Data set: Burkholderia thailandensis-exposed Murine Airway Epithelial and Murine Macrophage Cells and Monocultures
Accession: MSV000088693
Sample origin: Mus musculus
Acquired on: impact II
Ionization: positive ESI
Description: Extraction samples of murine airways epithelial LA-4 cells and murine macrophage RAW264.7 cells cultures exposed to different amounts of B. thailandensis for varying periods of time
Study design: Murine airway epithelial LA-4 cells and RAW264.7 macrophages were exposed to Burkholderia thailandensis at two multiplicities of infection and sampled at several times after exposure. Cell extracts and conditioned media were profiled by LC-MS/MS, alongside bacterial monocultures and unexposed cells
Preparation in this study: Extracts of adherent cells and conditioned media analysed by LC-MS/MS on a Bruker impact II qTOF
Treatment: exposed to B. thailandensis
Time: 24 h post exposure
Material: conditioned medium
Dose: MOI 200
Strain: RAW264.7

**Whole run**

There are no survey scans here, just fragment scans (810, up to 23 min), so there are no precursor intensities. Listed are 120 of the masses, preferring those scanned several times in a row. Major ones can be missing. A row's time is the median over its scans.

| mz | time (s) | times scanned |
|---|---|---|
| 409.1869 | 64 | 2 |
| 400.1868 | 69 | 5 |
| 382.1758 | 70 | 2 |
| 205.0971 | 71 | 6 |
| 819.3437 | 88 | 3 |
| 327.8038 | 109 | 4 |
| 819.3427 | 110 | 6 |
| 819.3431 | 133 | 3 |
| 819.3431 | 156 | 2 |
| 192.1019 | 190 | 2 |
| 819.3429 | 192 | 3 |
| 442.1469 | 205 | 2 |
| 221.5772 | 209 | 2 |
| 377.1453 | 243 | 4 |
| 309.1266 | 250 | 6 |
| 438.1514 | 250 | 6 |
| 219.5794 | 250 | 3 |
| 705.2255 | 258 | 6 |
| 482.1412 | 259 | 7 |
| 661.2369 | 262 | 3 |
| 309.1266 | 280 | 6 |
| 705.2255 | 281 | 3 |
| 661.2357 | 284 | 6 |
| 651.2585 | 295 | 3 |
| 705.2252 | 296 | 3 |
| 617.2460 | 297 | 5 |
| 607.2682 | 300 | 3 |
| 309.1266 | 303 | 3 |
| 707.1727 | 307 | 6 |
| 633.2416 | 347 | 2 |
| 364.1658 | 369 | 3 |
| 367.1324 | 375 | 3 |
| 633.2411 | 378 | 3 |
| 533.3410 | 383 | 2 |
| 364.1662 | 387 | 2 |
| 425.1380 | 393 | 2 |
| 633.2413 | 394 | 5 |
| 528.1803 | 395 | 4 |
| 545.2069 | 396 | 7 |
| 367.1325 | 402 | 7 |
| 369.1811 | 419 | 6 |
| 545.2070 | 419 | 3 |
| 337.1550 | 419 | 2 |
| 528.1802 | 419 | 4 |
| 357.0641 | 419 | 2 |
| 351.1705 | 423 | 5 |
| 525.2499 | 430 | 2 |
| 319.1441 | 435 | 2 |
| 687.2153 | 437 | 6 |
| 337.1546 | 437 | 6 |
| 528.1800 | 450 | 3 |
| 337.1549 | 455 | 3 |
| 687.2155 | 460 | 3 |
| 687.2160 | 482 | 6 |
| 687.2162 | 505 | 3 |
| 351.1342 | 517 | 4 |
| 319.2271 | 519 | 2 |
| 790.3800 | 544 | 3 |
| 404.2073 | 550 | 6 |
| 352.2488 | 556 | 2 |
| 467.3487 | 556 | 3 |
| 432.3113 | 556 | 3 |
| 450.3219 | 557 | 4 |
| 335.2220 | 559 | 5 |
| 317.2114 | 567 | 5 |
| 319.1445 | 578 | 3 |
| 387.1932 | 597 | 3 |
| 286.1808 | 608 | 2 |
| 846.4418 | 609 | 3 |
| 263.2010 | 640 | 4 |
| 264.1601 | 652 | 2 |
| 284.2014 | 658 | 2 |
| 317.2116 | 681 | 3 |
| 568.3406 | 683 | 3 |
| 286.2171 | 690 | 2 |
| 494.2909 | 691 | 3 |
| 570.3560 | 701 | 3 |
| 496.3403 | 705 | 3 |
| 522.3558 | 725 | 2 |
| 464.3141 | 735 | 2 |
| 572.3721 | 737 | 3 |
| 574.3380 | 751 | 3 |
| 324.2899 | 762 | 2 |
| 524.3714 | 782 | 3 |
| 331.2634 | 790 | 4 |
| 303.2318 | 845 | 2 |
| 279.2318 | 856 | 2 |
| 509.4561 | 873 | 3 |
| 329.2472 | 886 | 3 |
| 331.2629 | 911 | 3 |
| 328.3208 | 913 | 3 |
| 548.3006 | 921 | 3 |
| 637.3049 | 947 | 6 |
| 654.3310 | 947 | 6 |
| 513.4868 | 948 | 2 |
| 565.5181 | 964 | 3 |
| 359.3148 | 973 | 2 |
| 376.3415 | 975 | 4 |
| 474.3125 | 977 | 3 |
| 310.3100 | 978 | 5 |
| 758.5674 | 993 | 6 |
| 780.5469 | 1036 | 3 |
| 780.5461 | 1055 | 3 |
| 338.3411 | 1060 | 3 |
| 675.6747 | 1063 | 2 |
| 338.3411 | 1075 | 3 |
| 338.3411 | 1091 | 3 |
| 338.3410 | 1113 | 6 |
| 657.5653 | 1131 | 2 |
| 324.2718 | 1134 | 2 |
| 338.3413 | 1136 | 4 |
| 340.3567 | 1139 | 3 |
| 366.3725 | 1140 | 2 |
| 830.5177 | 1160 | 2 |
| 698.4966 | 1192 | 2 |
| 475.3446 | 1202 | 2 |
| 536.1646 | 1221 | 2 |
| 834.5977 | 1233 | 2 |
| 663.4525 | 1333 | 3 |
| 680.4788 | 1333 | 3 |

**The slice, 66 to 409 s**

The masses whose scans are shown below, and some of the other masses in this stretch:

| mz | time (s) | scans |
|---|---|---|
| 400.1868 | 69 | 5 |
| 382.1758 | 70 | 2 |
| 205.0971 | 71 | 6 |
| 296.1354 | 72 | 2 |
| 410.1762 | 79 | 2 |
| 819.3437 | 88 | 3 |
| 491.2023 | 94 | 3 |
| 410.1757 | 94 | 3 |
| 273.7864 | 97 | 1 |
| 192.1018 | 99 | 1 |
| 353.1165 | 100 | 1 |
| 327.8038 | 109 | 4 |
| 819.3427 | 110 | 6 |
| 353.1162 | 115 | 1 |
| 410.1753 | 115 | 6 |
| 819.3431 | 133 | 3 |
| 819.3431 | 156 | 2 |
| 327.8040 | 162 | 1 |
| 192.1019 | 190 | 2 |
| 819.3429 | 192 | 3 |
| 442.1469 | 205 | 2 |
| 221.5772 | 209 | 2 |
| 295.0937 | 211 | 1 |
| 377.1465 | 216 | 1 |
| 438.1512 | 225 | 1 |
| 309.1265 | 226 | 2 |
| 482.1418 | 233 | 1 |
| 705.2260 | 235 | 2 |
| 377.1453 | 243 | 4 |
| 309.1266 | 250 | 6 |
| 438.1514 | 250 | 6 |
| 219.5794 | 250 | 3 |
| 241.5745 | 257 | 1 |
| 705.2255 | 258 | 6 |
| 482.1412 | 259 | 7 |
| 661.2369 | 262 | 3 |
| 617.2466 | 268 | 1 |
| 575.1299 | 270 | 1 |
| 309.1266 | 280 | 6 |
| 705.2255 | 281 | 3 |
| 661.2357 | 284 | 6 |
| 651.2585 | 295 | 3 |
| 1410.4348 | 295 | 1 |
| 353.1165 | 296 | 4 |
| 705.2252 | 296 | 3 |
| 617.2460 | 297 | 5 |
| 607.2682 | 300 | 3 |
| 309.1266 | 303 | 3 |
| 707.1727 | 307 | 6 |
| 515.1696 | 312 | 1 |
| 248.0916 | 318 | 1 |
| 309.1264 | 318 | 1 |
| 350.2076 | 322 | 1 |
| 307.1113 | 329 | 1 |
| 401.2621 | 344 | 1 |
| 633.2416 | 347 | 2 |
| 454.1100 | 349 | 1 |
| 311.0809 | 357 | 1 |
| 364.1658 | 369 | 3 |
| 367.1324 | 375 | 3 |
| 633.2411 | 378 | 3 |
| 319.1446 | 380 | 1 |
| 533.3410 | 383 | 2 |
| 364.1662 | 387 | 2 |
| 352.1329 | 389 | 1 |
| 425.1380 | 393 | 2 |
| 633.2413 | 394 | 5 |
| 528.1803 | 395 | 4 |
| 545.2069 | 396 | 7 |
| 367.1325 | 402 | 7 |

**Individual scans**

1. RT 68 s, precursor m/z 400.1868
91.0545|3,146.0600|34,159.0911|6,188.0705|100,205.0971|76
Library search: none. Formula candidates: C21H26N3O5+ 0.57. Top candidate: [M+H]+ of C21H25N3O5. Under C21H26N3O5+: assigned ions: 205.0971 C11H13N2O2+, 188.0705 C11H10NO2+, 159.0911 C10H11N2+, 146.0600 C9H8NO+.

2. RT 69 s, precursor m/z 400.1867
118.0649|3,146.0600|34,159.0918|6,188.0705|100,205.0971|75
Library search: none. Formula candidates: C21H26N3O5+ 0.59. Top candidate: [M+H]+ of C21H25N3O5. Under C21H26N3O5+: assigned ions: 205.0971 C11H13N2O2+, 188.0705 C11H10NO2+, 159.0918 C10H11N2+, 146.0600 C9H8NO+.

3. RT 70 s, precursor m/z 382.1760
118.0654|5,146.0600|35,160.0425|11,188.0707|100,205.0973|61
Best ion formula, uncertain: C21H24N3O4+. Estimated probability 0.61.
Assigned peaks: 118.0654 C8H8N+ | 146.0600 C9H8NO+ | 188.0707 C11H10NO2+ (loss of C10H14N2O2) | 205.0973 C11H13N2O2+ (loss of C10H11NO2)

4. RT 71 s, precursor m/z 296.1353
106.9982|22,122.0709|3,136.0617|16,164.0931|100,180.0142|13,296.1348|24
[M+H]+ of C12H17N5O4; probably n6-ethyladenosine, CCNc1ncnc2c1ncn2C1OC(CO)C(O)C1O or a near isomer. Estimated probability 0.78.
Chance of each structure for C12H17N5O4 [M+H]+: n6-ethyladenosine, CCNc1ncnc2c1ncn2C1OC(CO)C(O)C1O, p=35% | N6,N6-Dimethyladenosine, CN(C)c1ncnc2c1ncn2C1OC(CO)C(O)C1O, p=17% | CCn1cnc2c(ncn2C2OC(CO)C(O)C2O)c1=N, p=4% | not listed, p=44%
Assigned peaks: 164.0931 C7H10N5+ (loss of C5H8O4) | 296.1348 C12H18N5O4+ (precursor)

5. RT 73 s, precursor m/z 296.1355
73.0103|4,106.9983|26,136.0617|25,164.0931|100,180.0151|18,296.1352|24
[M+H]+ of C12H17N5O4; probably n6-ethyladenosine, CCNc1ncnc2c1ncn2C1OC(CO)C(O)C1O or a near isomer. Estimated probability 0.78.
Chance of each structure for C12H17N5O4 [M+H]+: n6-ethyladenosine, CCNc1ncnc2c1ncn2C1OC(CO)C(O)C1O, p=35% | N6,N6-Dimethyladenosine, CN(C)c1ncnc2c1ncn2C1OC(CO)C(O)C1O, p=17% | CCNc1ncnc2c1cnn2C1OC(CO)C(O)C1O, p=3% | not listed, p=45%
Assigned peaks: 164.0931 C7H10N5+ (loss of C5H8O4) | 296.1352 C12H18N5O4+ (precursor)

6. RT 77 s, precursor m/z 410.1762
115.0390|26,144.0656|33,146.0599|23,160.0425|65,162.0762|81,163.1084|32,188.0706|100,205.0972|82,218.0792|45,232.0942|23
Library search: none. No formula scored well. Fragments with one fitting formula: 144.0656 C6H10NO3+, 115.0390 C5H7O3+.

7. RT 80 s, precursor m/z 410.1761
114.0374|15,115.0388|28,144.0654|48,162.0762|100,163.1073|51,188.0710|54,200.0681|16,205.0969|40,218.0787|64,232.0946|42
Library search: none. No formula scored well. Fragments with one fitting formula: 163.1073 C6H15N2O3+, 144.0654 C6H10NO3+, 115.0388 C5H7O3+.

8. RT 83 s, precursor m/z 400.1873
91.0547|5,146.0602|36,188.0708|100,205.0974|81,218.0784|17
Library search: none. Formula candidates: C21H26N3O5+ 0.46. Fragments with one fitting formula: 91.0547 C7H7+.

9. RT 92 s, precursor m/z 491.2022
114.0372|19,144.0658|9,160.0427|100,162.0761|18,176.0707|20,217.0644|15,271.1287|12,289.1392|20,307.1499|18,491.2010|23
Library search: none. Formula candidates: C25H35N2O4S2+ 0.12. Fragments with one fitting formula: 144.0658 C6H10NO3+.

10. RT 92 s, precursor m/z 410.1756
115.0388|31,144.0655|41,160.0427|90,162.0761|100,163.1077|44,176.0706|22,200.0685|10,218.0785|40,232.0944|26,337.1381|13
Probably not a sample metabolite as such: magnesium adduct ion, MgC17H31O8Na+. Estimated probability 0.53.

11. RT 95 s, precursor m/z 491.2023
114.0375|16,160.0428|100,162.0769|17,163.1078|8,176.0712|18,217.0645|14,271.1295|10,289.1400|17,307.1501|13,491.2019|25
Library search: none. Formula candidates: C25H35N2O4S2+ 0.11.

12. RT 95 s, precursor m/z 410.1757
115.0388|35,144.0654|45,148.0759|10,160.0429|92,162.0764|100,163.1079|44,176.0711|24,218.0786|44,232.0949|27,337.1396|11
Probably not a sample metabolite as such: magnesium adduct ion, MgC17H31O8Na+. Estimated probability 0.53.

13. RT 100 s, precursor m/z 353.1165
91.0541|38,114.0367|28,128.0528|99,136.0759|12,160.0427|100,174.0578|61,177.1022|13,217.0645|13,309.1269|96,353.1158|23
Tentatively Benzylpenicilloic acid, CC1(C)SC(C(NC(=O)Cc2ccccc2)C(=O)O)NC1C(=O)O (C16H20N2O5S, [M+H]+). Estimated probability 0.70. Class: Carboxylic acids and derivatives.
Chance of each structure for C16H20N2O5S [M+H]+: Benzylpenicilloic acid, CC1(C)SC(C(NC(=O)Cc2ccccc2)C(=O)O)NC1C(=O)O, p=70% | CC1(C)C(C(=O)O)N2C(=O)C(NC(=O)Cc3ccccc3)C2[SH]1O, p=7% | not listed, p=23%
Assigned peaks: 91.0541 C7H7+ | 114.0367 C5H8NS+ | 128.0528 C6H10NS+ | 136.0759 C8H10NO+ | 160.0427 C6H10NO2S+ (loss of C10H11NO3) | 174.0578 C7H12NO2S+ (loss of C9H9NO3) | 177.1022 C10H13N2O+ (loss of C6H8O4S) | 217.0645 C8H13N2O3S+ (loss of C8H8O2) | 309.1269 C15H21N2O3S+ (loss of CO2) | 353.1158 C16H21N2O5S+ (precursor)

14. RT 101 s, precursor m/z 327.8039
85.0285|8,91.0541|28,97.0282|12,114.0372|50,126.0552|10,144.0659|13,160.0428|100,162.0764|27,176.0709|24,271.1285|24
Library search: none. No formula scored well. Fragments with one fitting formula: 91.0541 C7H7+, 85.0285 C4H5O2+. Possible markers: 91.0541 (benzyl or tropylium).

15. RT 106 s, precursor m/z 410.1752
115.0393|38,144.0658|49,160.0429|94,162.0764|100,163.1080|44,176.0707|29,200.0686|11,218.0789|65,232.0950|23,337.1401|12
Probably not a sample metabolite as such: magnesium adduct ion, MgC17H31O8Na+. Estimated probability 0.53.

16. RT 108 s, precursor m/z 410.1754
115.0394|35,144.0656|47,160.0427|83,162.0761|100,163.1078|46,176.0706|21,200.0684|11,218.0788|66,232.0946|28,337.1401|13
Probably not a sample metabolite as such: magnesium adduct ion, MgC17H31O8Na+. Estimated probability 0.53.

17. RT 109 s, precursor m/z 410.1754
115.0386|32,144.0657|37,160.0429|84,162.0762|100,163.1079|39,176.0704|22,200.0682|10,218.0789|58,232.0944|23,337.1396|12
Probably not a sample metabolite as such: magnesium adduct ion, MgC17H31O8Na+. Estimated probability 0.53.

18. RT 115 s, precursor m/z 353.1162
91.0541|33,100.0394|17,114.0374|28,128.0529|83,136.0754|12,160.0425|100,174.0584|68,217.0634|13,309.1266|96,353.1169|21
Tentatively Benzylpenicilloic acid, CC1(C)SC(C(NC(=O)Cc2ccccc2)C(=O)O)NC1C(=O)O (C16H20N2O5S, [M+H]+). Estimated probability 0.70.
Chance of each structure for C16H20N2O5S [M+H]+: Benzylpenicilloic acid, CC1(C)SC(C(NC(=O)Cc2ccccc2)C(=O)O)NC1C(=O)O, p=70% | CC1(C)C(C(=O)O)N2C(=O)C(NC(=O)Cc3ccccc3)C2[SH]1O, p=7% | not listed, p=23%
Assigned peaks: 91.0541 C7H7+ | 100.0394 C4H6NO2+ | 114.0374 C5H8NS+ | 128.0529 C6H10NS+ | 136.0754 C8H10NO+ | 160.0425 C6H10NO2S+ (loss of C10H11NO3) | 174.0584 C7H12NO2S+ (loss of C9H9NO3) | 217.0634 C8H13N2O3S+ (loss of C8H8O2) | 309.1266 C15H21N2O3S+ (loss of CO2) | 353.1169 C16H21N2O5S+ (precursor)

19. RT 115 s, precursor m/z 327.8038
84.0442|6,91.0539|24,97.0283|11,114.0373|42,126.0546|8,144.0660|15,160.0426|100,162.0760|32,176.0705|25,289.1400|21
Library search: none. No formula scored well. Fragments with one fitting formula: 91.0539 C7H7+, 84.0442 C4H6NO+. Possible markers: 91.0539 (benzyl or tropylium).

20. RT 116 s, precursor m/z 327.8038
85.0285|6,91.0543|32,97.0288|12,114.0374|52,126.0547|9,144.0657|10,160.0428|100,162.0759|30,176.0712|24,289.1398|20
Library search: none. No formula scored well. Fragments with one fitting formula: 91.0543 C7H7+, 85.0285 C4H5O2+. Possible markers: 91.0543 (benzyl or tropylium).

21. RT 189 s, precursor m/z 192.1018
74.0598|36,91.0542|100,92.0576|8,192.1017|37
The ion is C11H14NO2+. Estimated probability 0.99.
Assigned peaks: 74.0598 C3H8NO+ (loss of C8H6O) | 91.0542 C7H7+ (loss of C4H7NO2) | 192.1017 C11H14NO2+ (precursor)

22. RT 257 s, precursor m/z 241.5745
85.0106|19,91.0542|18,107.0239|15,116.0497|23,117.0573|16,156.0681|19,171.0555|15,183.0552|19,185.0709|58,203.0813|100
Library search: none. No formula scored well.

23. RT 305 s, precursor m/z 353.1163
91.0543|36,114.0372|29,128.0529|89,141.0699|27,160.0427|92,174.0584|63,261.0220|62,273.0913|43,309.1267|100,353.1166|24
Likely formula C16H20N2O5S ([M+H]+, ion C16H21N2O5S+). Estimated probability 0.92.
Chance of each structure for C16H20N2O5S [M+H]+: Benzylpenicilloic acid, CC1(C)SC(C(NC(=O)Cc2ccccc2)C(=O)O)NC1C(=O)O, p=47% | CC1(C)C(C(=O)O)N2C(=O)C(NC(=O)Cc3ccccc3)C2[SH]1O, p=13% | CC1(C)SCC(NC(=O)OCc2ccccc2)C(=O)NC1C(=O)O, p=4% | not listed, p=36%
Assigned peaks: 91.0543 C7H7+ | 114.0372 C5H8NS+ | 128.0529 C6H10NS+ | 141.0699 C11H9+ | 160.0427 C6H10NO2S+ (loss of C10H11NO3) | 174.0584 C7H12NO2S+ (loss of C9H9NO3) | 261.0220 C13H9O4S+ | 273.0913 C11H17N2O4S+ (loss of C5H4O) | 309.1267 C15H21N2O3S+ (loss of CO2) | 353.1166 C16H21N2O5S+ (precursor)

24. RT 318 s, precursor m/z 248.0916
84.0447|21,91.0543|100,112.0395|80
Likely formula C13H13NO4 ([M+H]+, ion C13H14NO4+). Estimated probability 0.91.
Chance of each structure for C13H13NO4 [M+H]+: phenacyl 2-oxopyrrolidine-3-carboxylate, O=C(COC(=O)C1CCNC1=O)c1ccccc1, p=11% | O=C(O)C1NC=CC(=O)C1OCc1ccccc1, p=3% | not listed, p=86%
Assigned peaks: 84.0447 C4H6NO+ (loss of C9H8O3) | 91.0543 C7H7+ (loss of C6H7NO4) | 112.0395 C5H6NO2+ (loss of C8H8O2)

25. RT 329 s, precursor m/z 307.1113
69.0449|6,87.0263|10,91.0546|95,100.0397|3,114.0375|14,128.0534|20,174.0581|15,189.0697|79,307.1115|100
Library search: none. Formula candidates: C15H19N2O3S+ 0.72. Top candidate: [M+H]+ of C15H18N2O3S. Under C15H19N2O3S+: fragment formulas: 189.0697 C7H13N2O2S+, 174.0581 C7H12NO2S+, 128.0534 C6H10NS+, 114.0375 C5H8NS+, 91.0546 C7H7+, 87.0263 C4H7S+, 69.0449 C3H5N2+.

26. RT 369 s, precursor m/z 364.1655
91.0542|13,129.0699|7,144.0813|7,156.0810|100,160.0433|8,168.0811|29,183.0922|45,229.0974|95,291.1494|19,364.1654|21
Likely formula C21H21N3O3 ([M+H]+, ion C21H22N3O3+). Estimated probability 0.92.
Chance of each structure for C21H21N3O3 [M+H]+: O=C(Cc1ccccc1)NCC1NC(C(=O)O)Cc2c1[nH]c1ccccc21 (in silico), p=22% | not listed, p=78%
Assigned peaks: 91.0542 C7H7+ | 129.0699 C10H9+ | 144.0813 C10H10N+ | 156.0810 C11H10N+ | 168.0811 C12H10N+ (loss of C9H12N2O3) | 183.0922 C12H11N2+ (loss of C9H11NO3) | 229.0974 C13H13N2O2+ (loss of C8H9NO) | 291.1494 C19H19N2O+ (loss of C2H3NO2) | 364.1654 C21H22N3O3+ (precursor)

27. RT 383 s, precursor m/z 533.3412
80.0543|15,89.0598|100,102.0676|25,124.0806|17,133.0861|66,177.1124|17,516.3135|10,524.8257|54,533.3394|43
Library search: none. No formula scored well. Losses from the precursor: NH3 to 516.3135. Fragments with one fitting formula: 89.0598 C4H9O2+. Possible markers: 89.0598 (polyethylene glycol unit).

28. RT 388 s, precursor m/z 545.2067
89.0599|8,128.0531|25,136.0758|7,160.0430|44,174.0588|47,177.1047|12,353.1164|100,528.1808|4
Best ion formula, uncertain: C26H33N4O7S+. Another ion of the same compound would help confirm this. Estimated probability 0.84.
Assigned peaks: 128.0531 C6H10NS+ | 136.0758 C8H10NO+ | 160.0430 C6H10NO2S+ | 174.0588 C7H12NO2S+ | 177.1047 C7H17N2OS+

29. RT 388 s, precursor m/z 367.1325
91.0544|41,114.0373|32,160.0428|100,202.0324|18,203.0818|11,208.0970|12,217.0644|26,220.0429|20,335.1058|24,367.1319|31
Tentatively COC(=O)C(NC(=O)Cc1ccccc1)C1NC(C(=O)O)C(C)(C)S1 (C17H22N2O5S, [M+H]+). Estimated probability 0.67. Class: Carboxylic acids and derivatives.
Chance of each structure for C17H22N2O5S [M+H]+: COC(=O)C(NC(=O)Cc1ccccc1)C1NC(C(=O)O)C(C)(C)S1, p=67% | not listed, p=33%
Assigned peaks: 91.0544 C7H7+ | 114.0373 C5H8NS+ | 160.0428 C6H10NO2S+ | 202.0324 C11H8NOS+ (loss of C6H15NO4) | 203.0818 C11H11N2O2+ (loss of C6H12O3S) | 208.0970 C11H14NO3+ (loss of C6H9NO2S) | 220.0429 C11H10NO2S+ (loss of C6H13NO3) | 335.1058 C16H19N2O4S+ (loss of CH4O) | 367.1319 C17H23N2O5S+ (precursor)

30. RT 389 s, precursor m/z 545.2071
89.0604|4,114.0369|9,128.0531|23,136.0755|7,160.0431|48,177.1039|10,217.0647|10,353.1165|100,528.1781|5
Best ion formula, uncertain: C26H33N4O7S+. Another ion of the same compound would help confirm this. Estimated probability 0.81.
Assigned peaks: 114.0369 C5H8NS+ | 128.0531 C6H10NS+ | 136.0755 C8H10NO+ | 160.0431 C6H10NO2S+ | 528.1781 C26H30N3O7S+ (loss of NH3)

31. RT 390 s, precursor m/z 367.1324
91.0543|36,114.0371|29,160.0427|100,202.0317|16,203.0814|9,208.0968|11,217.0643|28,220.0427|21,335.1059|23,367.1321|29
Tentatively COC(=O)C(NC(=O)Cc1ccccc1)C1NC(C(=O)O)C(C)(C)S1 (C17H22N2O5S, [M+H]+). Estimated probability 0.67.
Chance of each structure for C17H22N2O5S [M+H]+: COC(=O)C(NC(=O)Cc1ccccc1)C1NC(C(=O)O)C(C)(C)S1, p=67% | not listed, p=33%
Assigned peaks: 91.0543 C7H7+ | 114.0371 C5H8NS+ | 160.0427 C6H10NO2S+ | 202.0317 C11H8NOS+ (loss of C6H15NO4) | 203.0814 C11H11N2O2+ (loss of C6H12O3S) | 208.0968 C11H14NO3+ (loss of C6H9NO2S) | 220.0427 C11H10NO2S+ (loss of C6H13NO3) | 335.1059 C16H19N2O4S+ (loss of CH4O) | 367.1321 C17H23N2O5S+ (precursor)

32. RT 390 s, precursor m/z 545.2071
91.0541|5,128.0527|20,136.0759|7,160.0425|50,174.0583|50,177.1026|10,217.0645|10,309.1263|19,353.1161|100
Best ion formula, uncertain: C26H33N4O7S+. Another ion of the same compound would help confirm this. Estimated probability 0.82.
Assigned peaks: 91.0541 C7H7+ | 128.0527 C6H10NS+ | 136.0759 C8H10NO+ | 160.0425 C6H10NO2S+ | 174.0583 C7H12NO2S+ | 177.1026 C10H13N2O+

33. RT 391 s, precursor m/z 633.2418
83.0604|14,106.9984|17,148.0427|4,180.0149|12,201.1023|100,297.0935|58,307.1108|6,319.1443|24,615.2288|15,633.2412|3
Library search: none. No formula scored well. Losses from the precursor: H2O to 615.2288. Fragments with one fitting formula: 83.0604 C4H7N2+.

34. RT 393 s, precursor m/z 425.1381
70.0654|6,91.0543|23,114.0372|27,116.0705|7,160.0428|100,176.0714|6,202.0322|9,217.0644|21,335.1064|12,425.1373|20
[M+H]+ of C19H24N2O7S; a weak lead is Furbucillin, CC(C)CC(OC(=O)c1ccco1)C(=O)NC1C(=O)N2C1SC(C)(C)C2C(=O)O or something close to it. A better scan would help confirm this. Estimated probability 0.64.
Assigned peaks: 70.0654 C4H8N+ | 91.0543 C7H7+ | 114.0372 C5H8NS+ | 116.0705 C5H10NO2+ | 160.0428 C6H10NO2S+ | 176.0714 C10H10NO2+ | 202.0322 C11H8NOS+ | 335.1064 C16H19N2O4S+ (loss of C3H6O3) | 425.1373 C19H25N2O7S+ (precursor)

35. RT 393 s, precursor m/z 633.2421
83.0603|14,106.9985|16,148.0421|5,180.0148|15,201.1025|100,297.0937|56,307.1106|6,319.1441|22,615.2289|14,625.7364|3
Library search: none. No formula scored well. Losses from the precursor: H2O to 615.2289. Fragments with one fitting formula: 83.0603 C4H7N2+.

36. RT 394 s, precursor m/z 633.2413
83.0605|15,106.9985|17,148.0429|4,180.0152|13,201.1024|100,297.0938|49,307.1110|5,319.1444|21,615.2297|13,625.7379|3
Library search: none. Formula candidates: C34H37N2O10+ 0.28. Losses from the precursor: H2O to 615.2297. Fragments with one fitting formula: 83.0605 C4H7N2+.

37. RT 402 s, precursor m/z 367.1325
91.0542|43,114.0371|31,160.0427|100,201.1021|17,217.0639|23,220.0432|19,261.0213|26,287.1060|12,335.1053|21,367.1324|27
Tentatively COC(=O)C(NC(=O)Cc1ccccc1)C1NC(C(=O)O)C(C)(C)S1 (C17H22N2O5S, [M+H]+). Estimated probability 0.63.
Chance of each structure for C17H22N2O5S [M+H]+: COC(=O)C(NC(=O)Cc1ccccc1)C1NC(C(=O)O)C(C)(C)S1, p=63% | not listed, p=37%
Assigned peaks: 91.0542 C7H7+ | 114.0371 C5H8NS+ | 160.0427 C6H10NO2S+ | 201.1021 C12H13N2O+ (loss of C5H10O4S) | 220.0432 C11H10NO2S+ (loss of C6H13NO3) | 287.1060 C12H19N2O4S+ (loss of C5H4O) | 335.1053 C16H19N2O4S+ (loss of CH4O) | 367.1324 C17H23N2O5S+ (precursor)

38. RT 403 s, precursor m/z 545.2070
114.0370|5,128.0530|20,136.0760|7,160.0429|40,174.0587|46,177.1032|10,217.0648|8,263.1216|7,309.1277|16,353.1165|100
Best ion formula, uncertain: C26H33N4O7S+. Another ion of the same compound would help confirm this. Estimated probability 0.89.
Assigned peaks: 114.0370 C5H8NS+ | 128.0530 C6H10NS+ | 136.0760 C8H10NO+ | 160.0429 C6H10NO2S+ | 174.0587 C7H12NO2S+ | 177.1032 C10H13N2O+ | 263.1216 C14H19N2OS+

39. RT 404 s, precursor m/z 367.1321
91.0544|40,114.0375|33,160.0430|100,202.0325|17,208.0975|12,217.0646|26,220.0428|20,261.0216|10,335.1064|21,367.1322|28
Tentatively COC(=O)C(NC(=O)Cc1ccccc1)C1NC(C(=O)O)C(C)(C)S1 (C17H22N2O5S, [M+H]+). Estimated probability 0.67.
Chance of each structure for C17H22N2O5S [M+H]+: COC(=O)C(NC(=O)Cc1ccccc1)C1NC(C(=O)O)C(C)(C)S1, p=67% | not listed, p=33%
Assigned peaks: 91.0544 C7H7+ | 114.0375 C5H8NS+ | 160.0430 C6H10NO2S+ | 202.0325 C11H8NOS+ (loss of C6H15NO4) | 208.0975 C11H14NO3+ (loss of C6H9NO2S) | 220.0428 C11H10NO2S+ (loss of C6H13NO3) | 335.1064 C16H19N2O4S+ (loss of CH4O) | 367.1322 C17H23N2O5S+ (precursor)

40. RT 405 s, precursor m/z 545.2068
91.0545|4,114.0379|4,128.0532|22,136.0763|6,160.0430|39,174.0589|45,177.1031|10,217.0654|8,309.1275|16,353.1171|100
Best ion formula, uncertain: C26H33N4O7S+. Another ion of the same compound would help confirm this. Estimated probability 0.79.
Assigned peaks: 114.0379 C5H8NS+ | 128.0532 C6H10NS+ | 136.0763 C8H10NO+ | 160.0430 C6H10NO2S+ | 174.0589 C7H12NO2S+ | 177.1031 C10H13N2O+

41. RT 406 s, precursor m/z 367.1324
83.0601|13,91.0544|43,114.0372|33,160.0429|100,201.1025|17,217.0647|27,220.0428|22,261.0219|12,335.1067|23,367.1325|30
Tentatively COC(=O)C(NC(=O)Cc1ccccc1)C1NC(C(=O)O)C(C)(C)S1 (C17H22N2O5S, [M+H]+). Estimated probability 0.64. Class: Carboxylic acids and derivatives.
Chance of each structure for C17H22N2O5S [M+H]+: COC(=O)C(NC(=O)Cc1ccccc1)C1NC(C(=O)O)C(C)(C)S1, p=64% | not listed, p=36%
Assigned peaks: 83.0601 C4H7N2+ | 91.0544 C7H7+ | 114.0372 C5H8NS+ | 160.0429 C6H10NO2S+ | 201.1025 C12H13N2O+ (loss of C5H10O4S) | 220.0428 C11H10NO2S+ (loss of C6H13NO3) | 335.1067 C16H19N2O4S+ (loss of CH4O) | 367.1325 C17H23N2O5S+ (precursor)

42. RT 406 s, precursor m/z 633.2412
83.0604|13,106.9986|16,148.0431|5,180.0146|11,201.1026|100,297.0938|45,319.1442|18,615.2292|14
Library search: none. No formula scored well. Losses from the precursor: H2O to 615.2292. Fragments with one fitting formula: 83.0604 C4H7N2+.

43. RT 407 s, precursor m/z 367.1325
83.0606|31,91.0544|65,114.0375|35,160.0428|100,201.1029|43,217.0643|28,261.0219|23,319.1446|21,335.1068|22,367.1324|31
Tentatively COC(=O)C(NC(=O)Cc1ccccc1)C1NC(C(=O)O)C(C)(C)S1 (C17H22N2O5S, [M+H]+). Estimated probability 0.62. Class: Carboxylic acids and derivatives.
Chance of each structure for C17H22N2O5S [M+H]+: COC(=O)C(NC(=O)Cc1ccccc1)C1NC(C(=O)O)C(C)(C)S1, p=62% | not listed, p=38%
Assigned peaks: 83.0606 C4H7N2+ | 91.0544 C7H7+ | 114.0375 C5H8NS+ | 160.0428 C6H10NO2S+ | 201.1029 C12H13N2O+ (loss of C5H10O4S) | 335.1068 C16H19N2O4S+ (loss of CH4O) | 367.1324 C17H23N2O5S+ (precursor)

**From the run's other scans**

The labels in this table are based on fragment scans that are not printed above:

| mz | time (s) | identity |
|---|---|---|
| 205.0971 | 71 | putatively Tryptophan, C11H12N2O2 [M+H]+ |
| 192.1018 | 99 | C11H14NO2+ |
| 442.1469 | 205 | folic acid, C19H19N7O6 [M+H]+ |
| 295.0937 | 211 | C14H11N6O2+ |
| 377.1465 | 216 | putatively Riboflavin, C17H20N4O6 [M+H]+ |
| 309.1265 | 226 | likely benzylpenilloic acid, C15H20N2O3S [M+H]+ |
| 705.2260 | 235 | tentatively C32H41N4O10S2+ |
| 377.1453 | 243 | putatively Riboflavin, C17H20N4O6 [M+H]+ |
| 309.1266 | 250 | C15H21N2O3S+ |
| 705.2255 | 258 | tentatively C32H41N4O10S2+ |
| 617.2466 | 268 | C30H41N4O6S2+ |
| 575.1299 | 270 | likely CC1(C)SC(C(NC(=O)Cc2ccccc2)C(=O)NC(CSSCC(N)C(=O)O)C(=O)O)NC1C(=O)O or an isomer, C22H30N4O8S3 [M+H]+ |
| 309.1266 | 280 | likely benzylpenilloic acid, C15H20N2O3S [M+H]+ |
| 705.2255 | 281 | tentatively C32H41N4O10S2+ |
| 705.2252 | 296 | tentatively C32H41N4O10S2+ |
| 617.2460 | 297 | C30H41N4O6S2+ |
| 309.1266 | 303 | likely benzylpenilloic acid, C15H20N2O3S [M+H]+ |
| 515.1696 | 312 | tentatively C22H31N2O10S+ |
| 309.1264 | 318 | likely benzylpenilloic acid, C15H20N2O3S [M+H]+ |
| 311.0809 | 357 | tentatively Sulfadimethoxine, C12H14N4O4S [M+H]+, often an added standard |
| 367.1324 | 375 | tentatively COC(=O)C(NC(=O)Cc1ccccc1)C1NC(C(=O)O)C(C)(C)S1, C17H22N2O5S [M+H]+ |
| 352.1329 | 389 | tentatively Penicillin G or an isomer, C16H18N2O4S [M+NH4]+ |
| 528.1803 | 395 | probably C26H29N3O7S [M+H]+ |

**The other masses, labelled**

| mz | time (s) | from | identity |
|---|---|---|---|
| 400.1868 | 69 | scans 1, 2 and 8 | unknown |
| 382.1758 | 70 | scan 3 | tentatively C21H24N3O4+ |
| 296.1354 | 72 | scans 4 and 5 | likely n6-ethyladenosine or an isomer, C12H17N5O4 [M+H]+ |
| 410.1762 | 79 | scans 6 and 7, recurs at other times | unknown (perhaps background, or a peak's tail) |
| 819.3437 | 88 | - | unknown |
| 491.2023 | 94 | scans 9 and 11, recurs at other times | unknown (perhaps background, or a peak's tail) |
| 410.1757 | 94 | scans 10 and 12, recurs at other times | probably a magnesium adduct ion (perhaps background, or a peak's tail) |
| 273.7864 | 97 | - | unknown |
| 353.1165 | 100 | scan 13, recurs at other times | tentatively Benzylpenicilloic acid, C16H20N2O5S [M+H]+ (perhaps background, or a peak's tail) |
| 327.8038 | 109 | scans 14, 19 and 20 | unknown |
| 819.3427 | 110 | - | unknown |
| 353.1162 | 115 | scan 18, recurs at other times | tentatively Benzylpenicilloic acid, C16H20N2O5S [M+H]+ (perhaps background, or a peak's tail) |
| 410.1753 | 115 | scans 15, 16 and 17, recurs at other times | probably a magnesium adduct ion (perhaps background, or a peak's tail) |
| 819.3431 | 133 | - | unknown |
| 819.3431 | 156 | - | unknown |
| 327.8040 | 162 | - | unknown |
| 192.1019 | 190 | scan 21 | C11H14NO2+ |
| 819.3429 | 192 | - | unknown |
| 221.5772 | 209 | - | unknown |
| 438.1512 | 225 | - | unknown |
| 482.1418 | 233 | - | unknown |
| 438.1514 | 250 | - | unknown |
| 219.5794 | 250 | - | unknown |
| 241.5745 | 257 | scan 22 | unknown |
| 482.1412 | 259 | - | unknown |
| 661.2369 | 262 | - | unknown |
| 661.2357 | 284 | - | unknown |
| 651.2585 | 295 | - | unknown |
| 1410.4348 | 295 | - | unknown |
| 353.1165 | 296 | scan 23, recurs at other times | probably C16H20N2O5S [M+H]+ (perhaps background, or a peak's tail) |
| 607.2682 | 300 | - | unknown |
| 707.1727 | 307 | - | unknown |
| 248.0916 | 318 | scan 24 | probably C13H13NO4 [M+H]+ |
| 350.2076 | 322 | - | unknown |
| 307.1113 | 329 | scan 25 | unknown |
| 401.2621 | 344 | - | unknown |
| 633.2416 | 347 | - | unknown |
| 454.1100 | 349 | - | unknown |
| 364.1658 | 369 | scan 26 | probably C21H21N3O3 [M+H]+ |
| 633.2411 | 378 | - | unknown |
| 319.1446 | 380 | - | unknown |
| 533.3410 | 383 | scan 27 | unknown |
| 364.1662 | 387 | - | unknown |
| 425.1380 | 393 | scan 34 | tentatively Furbucillin or an isomer, C19H24N2O7S [M+H]+ |
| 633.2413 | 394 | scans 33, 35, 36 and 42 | unknown |
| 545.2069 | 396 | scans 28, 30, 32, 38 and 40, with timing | probably [M+NH4]+ of the molecule that gives 528.1803 (C26H29N3O7S) |
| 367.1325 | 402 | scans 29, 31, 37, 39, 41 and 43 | tentatively COC(=O)C(NC(=O)Cc1ccccc1)C1NC(C(=O)O)C(C)(C)S1, C17H22N2O5S [M+H]+ |

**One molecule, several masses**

- At 395 s, 2 masses probably come from one molecule, C26H29N3O7S: 528.1803 [M+H]+ and 545.2069 [M+NH4]+.